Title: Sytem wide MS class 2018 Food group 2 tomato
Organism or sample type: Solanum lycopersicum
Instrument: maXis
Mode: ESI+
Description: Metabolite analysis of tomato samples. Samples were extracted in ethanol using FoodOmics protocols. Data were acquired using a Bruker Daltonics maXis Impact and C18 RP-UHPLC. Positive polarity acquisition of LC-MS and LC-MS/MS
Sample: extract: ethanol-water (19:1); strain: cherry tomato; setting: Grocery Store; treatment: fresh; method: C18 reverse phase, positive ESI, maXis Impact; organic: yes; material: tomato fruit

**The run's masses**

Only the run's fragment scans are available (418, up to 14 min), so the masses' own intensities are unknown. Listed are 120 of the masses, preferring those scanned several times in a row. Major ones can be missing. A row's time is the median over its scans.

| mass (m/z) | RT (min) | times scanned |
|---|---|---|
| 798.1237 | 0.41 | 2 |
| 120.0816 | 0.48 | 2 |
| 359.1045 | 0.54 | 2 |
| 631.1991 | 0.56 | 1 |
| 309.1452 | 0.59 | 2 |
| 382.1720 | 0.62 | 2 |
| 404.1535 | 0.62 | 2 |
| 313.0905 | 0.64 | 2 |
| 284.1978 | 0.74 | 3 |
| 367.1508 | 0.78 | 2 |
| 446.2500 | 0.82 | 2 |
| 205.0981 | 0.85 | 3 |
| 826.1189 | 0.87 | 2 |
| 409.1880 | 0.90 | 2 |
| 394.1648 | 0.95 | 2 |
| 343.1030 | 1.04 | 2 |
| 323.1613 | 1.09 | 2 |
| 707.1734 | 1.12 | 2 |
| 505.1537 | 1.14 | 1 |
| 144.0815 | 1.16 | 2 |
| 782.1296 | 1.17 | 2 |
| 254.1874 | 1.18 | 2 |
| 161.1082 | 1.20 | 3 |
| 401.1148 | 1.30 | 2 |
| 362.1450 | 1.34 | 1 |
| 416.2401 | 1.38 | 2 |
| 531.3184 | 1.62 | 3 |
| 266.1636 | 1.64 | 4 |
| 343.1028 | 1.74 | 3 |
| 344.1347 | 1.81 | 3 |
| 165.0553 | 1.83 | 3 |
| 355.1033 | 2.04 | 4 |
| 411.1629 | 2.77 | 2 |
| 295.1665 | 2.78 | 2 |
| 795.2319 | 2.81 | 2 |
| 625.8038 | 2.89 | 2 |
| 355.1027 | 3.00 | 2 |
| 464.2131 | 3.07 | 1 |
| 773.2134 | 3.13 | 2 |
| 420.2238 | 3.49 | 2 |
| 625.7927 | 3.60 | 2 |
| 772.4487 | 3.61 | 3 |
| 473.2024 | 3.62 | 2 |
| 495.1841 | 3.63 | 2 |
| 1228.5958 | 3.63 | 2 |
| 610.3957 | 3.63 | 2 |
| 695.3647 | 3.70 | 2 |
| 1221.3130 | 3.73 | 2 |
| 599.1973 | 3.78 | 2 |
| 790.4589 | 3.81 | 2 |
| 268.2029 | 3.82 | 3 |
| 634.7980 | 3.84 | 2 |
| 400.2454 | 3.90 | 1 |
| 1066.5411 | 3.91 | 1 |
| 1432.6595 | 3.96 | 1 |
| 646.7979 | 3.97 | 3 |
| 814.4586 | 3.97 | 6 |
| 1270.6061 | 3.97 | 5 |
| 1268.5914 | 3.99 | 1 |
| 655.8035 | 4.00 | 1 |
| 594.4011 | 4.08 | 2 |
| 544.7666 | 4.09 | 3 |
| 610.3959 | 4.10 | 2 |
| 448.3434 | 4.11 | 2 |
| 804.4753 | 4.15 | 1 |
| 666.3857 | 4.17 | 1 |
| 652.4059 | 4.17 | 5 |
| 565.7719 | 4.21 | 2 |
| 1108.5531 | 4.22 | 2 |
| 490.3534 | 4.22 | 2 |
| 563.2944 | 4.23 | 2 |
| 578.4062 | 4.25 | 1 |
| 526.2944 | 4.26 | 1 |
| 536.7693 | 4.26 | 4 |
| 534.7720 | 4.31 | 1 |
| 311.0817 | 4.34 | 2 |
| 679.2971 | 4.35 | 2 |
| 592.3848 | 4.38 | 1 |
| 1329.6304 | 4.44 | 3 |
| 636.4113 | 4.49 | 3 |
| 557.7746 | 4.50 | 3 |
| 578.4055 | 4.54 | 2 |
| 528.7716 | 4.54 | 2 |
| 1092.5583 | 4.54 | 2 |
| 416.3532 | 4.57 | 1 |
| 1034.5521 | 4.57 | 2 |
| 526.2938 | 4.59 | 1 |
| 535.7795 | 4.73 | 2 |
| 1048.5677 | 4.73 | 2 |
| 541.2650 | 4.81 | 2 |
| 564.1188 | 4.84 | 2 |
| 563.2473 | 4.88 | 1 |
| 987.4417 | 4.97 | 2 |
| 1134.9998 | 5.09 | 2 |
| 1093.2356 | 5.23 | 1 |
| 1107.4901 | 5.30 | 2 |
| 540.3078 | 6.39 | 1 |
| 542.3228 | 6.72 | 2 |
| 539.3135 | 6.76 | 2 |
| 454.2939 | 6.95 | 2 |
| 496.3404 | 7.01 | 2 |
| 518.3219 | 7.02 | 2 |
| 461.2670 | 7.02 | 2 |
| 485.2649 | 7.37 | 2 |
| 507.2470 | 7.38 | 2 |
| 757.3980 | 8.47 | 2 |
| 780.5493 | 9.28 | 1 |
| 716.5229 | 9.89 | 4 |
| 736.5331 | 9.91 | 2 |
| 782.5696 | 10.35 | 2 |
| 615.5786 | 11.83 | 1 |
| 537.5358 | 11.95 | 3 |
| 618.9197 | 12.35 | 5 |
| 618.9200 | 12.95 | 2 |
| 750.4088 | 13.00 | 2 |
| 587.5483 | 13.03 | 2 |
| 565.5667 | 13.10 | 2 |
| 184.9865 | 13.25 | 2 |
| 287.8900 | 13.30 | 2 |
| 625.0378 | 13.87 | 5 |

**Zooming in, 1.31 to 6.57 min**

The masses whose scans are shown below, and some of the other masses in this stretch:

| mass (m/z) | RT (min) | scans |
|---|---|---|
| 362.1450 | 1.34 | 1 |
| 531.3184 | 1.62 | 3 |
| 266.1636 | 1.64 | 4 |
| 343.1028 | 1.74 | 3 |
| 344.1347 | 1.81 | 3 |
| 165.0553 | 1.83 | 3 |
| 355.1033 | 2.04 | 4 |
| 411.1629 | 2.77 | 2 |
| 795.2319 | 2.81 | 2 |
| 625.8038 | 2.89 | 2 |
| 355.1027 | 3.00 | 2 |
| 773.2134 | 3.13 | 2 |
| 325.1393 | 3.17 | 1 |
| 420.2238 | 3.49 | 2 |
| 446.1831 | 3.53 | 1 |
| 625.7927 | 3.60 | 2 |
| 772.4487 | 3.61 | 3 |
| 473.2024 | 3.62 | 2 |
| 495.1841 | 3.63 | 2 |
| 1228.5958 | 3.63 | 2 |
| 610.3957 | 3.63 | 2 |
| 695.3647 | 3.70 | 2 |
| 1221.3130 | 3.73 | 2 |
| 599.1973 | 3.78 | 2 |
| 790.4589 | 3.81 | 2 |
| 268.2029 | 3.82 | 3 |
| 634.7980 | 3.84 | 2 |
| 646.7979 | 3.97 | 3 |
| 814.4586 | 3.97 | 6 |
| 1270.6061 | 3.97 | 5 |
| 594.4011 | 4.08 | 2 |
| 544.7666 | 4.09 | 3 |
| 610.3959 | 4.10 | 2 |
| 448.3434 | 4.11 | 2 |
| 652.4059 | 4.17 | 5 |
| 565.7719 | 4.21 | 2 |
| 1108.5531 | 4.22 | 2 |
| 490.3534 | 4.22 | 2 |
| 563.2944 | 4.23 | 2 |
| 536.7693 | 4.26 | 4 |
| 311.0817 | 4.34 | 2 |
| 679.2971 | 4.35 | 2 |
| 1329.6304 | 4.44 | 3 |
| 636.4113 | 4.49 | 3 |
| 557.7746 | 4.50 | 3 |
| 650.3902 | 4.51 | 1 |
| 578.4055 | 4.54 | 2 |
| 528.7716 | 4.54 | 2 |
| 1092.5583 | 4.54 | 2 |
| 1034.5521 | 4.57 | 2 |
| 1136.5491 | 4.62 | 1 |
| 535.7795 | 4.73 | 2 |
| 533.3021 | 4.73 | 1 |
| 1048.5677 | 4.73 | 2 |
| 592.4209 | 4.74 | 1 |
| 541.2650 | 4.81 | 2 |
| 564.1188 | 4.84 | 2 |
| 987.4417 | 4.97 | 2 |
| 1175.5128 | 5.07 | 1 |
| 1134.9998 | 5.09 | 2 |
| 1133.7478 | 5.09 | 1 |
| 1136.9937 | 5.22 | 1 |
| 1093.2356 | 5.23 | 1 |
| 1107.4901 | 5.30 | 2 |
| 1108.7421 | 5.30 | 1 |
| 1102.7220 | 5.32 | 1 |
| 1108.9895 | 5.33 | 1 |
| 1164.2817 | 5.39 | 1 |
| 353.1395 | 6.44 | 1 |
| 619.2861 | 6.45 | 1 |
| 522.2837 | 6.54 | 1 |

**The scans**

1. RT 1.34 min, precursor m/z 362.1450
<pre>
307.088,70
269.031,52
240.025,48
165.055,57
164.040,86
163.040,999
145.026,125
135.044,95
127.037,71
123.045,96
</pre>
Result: Ion C15H24NO9+, likely [M+NH4]+ of C15H20O9; structure open.
Structure candidates for C15H20O9 [M+NH4]+, most likely first: O=C(C=Cc1ccc(O)c(O)c1)OCC(O)C(O)C(O)C(O)CO (in silico) (0.18); not listed (0.82)
Annotated peaks: 123.045: C7H7O2+; 135.044: C8H7O2+; 163.040: C9H7O3+; 165.055: C9H9O3+ loss of C6H15NO6

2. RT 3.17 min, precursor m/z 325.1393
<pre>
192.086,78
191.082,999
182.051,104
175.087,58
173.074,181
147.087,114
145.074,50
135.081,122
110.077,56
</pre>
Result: [M+H]+ of C15H20N2O6, probably Quinoxalinedione + 2Methyl +, Cc1cc2[nH]c(=O)c(=O)n(CC(O)C(O)C(O)CO)c2cc1C.
Structure candidates for C15H20N2O6 [M+H]+, most likely first: Quinoxalinedione + 2Methyl +, Cc1cc2[nH]c(=O)c(=O)n(CC(O)C(O)C(O)CO)c2cc1C (0.77); Cc1cc2[nH]c(=O)c(=O)[nH]c2c(CC(O)C(O)C(O)CO)c1C (0.05); not listed (0.18)
Annotated peaks: 135.081: C9H11O+ loss of C6H10N2O5; 175.087: C10H11N2O+ loss of C5H10O5; 191.082: C10H11N2O2+ loss of C5H10O4

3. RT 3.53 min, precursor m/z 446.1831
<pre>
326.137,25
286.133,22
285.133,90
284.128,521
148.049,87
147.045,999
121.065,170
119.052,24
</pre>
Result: [M+H]+ of C23H27NO8; a weak lead is O=C(C=Cc1ccc(OC2OC(CO)C(O)C(O)C2O)cc1)NCCc1ccc(O)cc1 or something close to it. Class: Organooxygen compounds.
Annotated peaks: 121.065: C8H9O+; 147.045: C9H7O2+; 284.128: C17H18NO3+ loss of C6H10O5

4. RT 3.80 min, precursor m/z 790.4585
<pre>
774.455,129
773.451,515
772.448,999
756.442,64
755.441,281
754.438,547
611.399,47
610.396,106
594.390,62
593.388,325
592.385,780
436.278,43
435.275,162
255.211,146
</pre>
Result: Losses from the precursor: H2O to 772.448, 2 H2O to 754.438, C6H12O6 to 610.396.

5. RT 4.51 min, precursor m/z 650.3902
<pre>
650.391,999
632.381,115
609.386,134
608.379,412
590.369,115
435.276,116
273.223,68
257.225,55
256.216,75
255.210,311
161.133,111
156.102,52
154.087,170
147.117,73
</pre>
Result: Best ion formula, uncertain: C35H56NO10+.
Annotated peaks: 147.117: C11H15+; 154.087: C8H12NO2+; 156.102: C8H14NO2+; 161.133: C12H17+; 273.223: C19H29O+; 435.276: C25H39O6+; 590.369: C33H52NO8+ loss of C2H4O2; 608.379: C33H54NO9+ loss of C2H2O; 632.381: C35H54NO9+ loss of H2O; 650.391: C35H56NO10+ (precursor)

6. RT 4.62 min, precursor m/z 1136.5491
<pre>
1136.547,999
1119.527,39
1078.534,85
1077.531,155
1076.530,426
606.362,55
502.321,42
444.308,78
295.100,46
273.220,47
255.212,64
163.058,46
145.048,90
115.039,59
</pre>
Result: Losses from the precursor: C2H4O2 to 1076.530. Small ions: 115.039 C5H7O3+.

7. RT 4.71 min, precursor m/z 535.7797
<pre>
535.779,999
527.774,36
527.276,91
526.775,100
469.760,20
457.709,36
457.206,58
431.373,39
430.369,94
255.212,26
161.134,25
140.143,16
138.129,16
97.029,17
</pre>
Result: Small ions: 161.134 C12H17+, 140.143 C9H18N+, 138.129 C9H16N+, 97.029 C5H5O2+.

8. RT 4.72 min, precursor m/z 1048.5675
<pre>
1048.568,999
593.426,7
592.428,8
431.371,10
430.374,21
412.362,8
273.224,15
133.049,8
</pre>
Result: Best ion formula, uncertain: C51H86NO21+. A better scan would help confirm this.
Annotated peaks: 133.049: C5H9O4+; 273.224: C19H29O+; 431.371: C32H47+; 1048.568: C51H86NO21+ (precursor)

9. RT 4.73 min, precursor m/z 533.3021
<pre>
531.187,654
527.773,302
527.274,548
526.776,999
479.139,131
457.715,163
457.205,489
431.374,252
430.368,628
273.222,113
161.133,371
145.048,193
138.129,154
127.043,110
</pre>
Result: Small ions: 161.133 C12H17+, 138.129 C9H16N+.

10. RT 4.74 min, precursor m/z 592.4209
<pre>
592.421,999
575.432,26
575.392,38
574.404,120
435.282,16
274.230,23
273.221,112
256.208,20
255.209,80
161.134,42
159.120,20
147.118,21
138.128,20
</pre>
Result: Best ion formula, uncertain: C34H58NO7+. A better scan would help confirm this.

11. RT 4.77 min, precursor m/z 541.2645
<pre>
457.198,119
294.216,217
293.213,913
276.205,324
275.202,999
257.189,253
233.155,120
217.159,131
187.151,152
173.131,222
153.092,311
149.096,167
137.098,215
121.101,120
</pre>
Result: Ion C27H41O11+, likely [M+H]+ of C27H40O11; structure open.
Annotated peaks: 121.101: C9H13+; 137.098: C9H13O+; 149.096: C10H13O+; 153.092: C9H13O2+; 217.159: C15H21O+; 233.155: C15H21O2+; 275.202: C18H27O2+; 293.213: C18H29O3+

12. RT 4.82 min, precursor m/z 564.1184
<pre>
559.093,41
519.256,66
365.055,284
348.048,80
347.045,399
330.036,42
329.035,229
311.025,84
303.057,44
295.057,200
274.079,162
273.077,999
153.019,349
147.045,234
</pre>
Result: Candidate ion formulas, none certain: C28H22NO12+ 0.08.

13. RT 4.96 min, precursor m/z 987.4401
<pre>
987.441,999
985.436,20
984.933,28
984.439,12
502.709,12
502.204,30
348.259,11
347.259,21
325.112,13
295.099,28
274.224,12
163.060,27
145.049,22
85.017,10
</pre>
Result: Best ion formula, uncertain: C45H72NaO22+. A better scan would help confirm this.

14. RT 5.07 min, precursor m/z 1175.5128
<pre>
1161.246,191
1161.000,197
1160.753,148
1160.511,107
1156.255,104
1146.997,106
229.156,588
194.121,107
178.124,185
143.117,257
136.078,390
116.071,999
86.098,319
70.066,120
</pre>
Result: Small ions: 116.071 C5H10NO2+, 86.098 C5H12N+, 70.066 C4H8N+. Commonly read as 86.098 (leucine or isoleucine immonium), though other structures fit.

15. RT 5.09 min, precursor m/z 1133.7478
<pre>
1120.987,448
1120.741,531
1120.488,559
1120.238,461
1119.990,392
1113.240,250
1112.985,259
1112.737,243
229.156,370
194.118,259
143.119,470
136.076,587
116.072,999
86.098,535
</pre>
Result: Small ions: 143.119 C7H15N2O+, 116.072 C5H10NO2+, 86.098 C5H12N+. Commonly read as 86.098 (leucine or isoleucine immonium), though other structures fit.

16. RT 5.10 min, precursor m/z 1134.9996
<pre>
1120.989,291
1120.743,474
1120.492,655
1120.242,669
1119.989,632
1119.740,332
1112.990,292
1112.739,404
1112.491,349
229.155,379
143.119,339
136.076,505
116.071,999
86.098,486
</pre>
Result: Small ions: 116.071 C5H10NO2+, 86.098 C5H12N+. Commonly read as 86.098 (leucine or isoleucine immonium), though other structures fit.

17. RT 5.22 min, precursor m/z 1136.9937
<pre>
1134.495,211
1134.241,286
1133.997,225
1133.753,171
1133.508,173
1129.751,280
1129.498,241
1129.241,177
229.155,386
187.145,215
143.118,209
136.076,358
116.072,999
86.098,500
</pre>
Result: Small ions: 116.072 C5H10NO2+, 86.098 C5H12N+. Commonly read as 86.098 (leucine or isoleucine immonium), though other structures fit.

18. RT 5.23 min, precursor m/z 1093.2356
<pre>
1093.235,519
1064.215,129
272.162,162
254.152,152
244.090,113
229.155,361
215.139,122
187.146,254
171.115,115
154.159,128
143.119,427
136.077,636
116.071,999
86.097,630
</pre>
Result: Small ions: 154.159 C10H20N+, 136.077 C8H10NO+, 116.071 C5H10NO2+, 86.097 C5H12N+. Commonly read as 136.077 (tyrosine immonium), 86.097 (leucine or isoleucine immonium), though other structures fit.

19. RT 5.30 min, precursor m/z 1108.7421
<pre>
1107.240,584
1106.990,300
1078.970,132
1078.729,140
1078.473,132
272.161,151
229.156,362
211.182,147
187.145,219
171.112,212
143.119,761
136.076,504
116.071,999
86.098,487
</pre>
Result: Losses from the precursor: CH2O to 1078.729. Small ions: 143.119 C7H15N2O+, 116.071 C5H10NO2+.

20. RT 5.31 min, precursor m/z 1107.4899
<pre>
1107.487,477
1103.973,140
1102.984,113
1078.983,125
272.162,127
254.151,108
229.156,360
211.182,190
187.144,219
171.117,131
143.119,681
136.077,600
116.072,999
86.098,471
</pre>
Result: Small ions: 171.117 C13H15+, 136.077 C8H10NO+, 116.072 C5H10NO2+, 86.098 C5H12N+. Commonly read as 136.077 (tyrosine immonium), 86.098 (leucine or isoleucine immonium), though other structures fit.

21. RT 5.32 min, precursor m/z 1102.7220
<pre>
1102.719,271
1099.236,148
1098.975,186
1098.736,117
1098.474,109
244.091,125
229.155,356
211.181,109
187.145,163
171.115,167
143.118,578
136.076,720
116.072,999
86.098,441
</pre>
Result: Small ions: 116.072 C5H10NO2+.

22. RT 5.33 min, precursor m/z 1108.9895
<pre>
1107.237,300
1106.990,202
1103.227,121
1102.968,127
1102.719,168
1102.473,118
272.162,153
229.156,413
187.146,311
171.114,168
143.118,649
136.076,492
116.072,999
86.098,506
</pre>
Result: Small ions: 116.072 C5H10NO2+.

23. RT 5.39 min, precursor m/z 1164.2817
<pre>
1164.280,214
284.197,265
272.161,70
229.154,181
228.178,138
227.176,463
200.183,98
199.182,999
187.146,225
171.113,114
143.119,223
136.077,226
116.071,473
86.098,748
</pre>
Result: Small ions: 143.119 C7H15N2O+, 136.077 C8H10NO+, 116.071 C5H10NO2+, 86.098 C5H12N+. Commonly read as 136.077 (tyrosine immonium), 86.098 (leucine or isoleucine immonium), though other structures fit.

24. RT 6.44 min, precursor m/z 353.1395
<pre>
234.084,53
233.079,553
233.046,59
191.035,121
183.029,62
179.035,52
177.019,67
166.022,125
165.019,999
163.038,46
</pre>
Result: Ion C21H21O5+, likely [M+H]+ of C21H20O5; structure open.
Annotated peaks: 165.019: C8H5O4+ loss of C13H16O; 177.019: C9H5O4+ loss of C12H16O; 179.035: C9H7O4+ loss of C12H14O; 183.029: C8H7O5+ loss of C13H14; 191.035: C10H7O4+ loss of C11H14O; 233.046: C12H9O5+ loss of C9H12

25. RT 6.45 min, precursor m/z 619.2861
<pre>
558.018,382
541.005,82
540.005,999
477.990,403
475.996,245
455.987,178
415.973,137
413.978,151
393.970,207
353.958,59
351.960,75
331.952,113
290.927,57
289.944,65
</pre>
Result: The ion is C27H49NaO12P+. A better scan would help confirm this. Much of the strong signal is not assigned to this ion.

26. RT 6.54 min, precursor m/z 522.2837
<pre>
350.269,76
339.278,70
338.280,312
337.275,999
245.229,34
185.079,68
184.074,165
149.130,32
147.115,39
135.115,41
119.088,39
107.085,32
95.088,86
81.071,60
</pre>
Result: Tentatively the lipid LPS 18:2 (C24H44NO9P, [M+H]+).
Annotated peaks: 81.071: C6H9+; 184.074: C5H15NO4P+; 337.275: C21H37O3+ loss of C3H8NO6P; 350.269: C21H36NO3+ loss of C3H9O6P

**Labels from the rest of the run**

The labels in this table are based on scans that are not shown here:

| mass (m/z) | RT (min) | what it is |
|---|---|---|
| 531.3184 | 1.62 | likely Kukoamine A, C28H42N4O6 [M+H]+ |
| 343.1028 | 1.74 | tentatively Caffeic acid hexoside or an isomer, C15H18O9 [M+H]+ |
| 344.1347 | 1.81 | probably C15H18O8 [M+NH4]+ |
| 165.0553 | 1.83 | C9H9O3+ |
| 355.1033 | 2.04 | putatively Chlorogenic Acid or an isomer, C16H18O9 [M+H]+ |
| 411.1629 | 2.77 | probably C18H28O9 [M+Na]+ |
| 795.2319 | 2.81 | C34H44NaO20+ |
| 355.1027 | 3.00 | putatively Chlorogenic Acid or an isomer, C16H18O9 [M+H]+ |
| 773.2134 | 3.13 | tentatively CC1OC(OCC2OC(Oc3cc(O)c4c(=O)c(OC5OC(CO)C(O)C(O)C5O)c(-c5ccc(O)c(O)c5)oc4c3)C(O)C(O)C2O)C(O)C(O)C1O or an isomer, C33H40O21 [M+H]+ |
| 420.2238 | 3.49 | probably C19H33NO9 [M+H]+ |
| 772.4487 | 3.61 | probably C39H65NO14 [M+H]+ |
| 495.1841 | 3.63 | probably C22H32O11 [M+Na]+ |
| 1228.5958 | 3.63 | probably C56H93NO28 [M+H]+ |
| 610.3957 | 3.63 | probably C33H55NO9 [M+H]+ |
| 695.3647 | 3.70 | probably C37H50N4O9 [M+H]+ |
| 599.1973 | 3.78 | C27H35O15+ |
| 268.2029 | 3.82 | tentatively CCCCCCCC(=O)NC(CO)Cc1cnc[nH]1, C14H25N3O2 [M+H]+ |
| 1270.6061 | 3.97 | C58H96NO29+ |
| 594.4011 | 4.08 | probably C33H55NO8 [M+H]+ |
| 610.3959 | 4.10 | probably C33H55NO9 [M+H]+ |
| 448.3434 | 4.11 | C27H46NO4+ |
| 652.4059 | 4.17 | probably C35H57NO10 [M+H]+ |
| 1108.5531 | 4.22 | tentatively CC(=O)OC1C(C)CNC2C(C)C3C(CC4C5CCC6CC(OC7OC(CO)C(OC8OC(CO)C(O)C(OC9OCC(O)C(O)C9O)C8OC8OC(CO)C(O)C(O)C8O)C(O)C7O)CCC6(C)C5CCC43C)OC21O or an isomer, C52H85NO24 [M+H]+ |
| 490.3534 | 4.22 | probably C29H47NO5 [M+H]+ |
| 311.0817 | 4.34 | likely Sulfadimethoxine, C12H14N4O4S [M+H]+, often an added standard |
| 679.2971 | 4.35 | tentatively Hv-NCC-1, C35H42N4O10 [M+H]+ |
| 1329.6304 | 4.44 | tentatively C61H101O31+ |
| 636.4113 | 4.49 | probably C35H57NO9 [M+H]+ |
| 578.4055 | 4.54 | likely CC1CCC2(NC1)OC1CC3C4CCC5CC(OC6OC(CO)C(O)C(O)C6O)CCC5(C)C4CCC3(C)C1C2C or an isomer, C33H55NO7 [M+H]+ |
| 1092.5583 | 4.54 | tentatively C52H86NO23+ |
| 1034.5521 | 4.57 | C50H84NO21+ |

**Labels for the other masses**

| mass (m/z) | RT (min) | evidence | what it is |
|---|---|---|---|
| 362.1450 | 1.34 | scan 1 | probably C15H20O9 [M+NH4]+ |
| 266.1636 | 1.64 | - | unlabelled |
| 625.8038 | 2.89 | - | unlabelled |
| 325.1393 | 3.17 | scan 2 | likely Quinoxalinedione + 2Methyl +, C15H20N2O6 [M+H]+ |
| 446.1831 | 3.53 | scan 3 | tentatively O=C(C=Cc1ccc(OC2OC(CO)C(O)C(O)C2O)cc1)NCCc1ccc(O)cc1 or an isomer, C23H27NO8 [M+H]+ |
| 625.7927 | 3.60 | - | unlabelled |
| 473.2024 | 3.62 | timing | probably [M+H]+ of the molecule that gives 495.1841 (C22H32O11) |
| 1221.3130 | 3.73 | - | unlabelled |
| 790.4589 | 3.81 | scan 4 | unlabelled |
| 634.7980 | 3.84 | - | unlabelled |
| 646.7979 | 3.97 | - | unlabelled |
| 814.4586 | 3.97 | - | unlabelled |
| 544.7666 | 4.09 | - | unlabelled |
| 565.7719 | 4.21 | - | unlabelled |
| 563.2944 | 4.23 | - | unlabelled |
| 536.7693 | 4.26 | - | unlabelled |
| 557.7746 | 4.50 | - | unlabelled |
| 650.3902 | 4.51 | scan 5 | tentatively C35H56NO10+ |
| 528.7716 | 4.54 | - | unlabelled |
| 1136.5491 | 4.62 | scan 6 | unlabelled |
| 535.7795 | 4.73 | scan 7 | unlabelled |
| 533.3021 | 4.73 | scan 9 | unlabelled |
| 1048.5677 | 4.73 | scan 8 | tentatively C51H86NO21+ |
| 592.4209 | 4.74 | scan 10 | tentatively C34H58NO7+ |
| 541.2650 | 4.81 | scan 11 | probably C27H40O11 [M+H]+ |
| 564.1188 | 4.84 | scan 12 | unlabelled |
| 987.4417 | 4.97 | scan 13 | tentatively C45H72NaO22+ |
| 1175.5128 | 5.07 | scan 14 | unlabelled |
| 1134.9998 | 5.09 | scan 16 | unlabelled |
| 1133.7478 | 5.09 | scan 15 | unlabelled |
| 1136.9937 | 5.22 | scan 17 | unlabelled |
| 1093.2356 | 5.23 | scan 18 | unlabelled |
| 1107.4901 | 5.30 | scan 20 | unlabelled |
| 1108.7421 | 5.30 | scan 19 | unlabelled |
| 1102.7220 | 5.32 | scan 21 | unlabelled |
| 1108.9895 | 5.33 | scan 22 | unlabelled |
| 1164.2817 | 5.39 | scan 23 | unlabelled |
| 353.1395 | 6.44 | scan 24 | probably C21H20O5 [M+H]+ |
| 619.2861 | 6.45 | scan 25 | probably C27H49NaO12P+ (the spectrum may be mixed) |
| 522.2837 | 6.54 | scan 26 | tentatively LPS 18:2, C24H44NO9P [M+H]+ |

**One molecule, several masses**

- At 3.63 min, 2 masses probably come from one molecule, C22H32O11: 495.1841 [M+Na]+ and 473.2024 [M+H]+.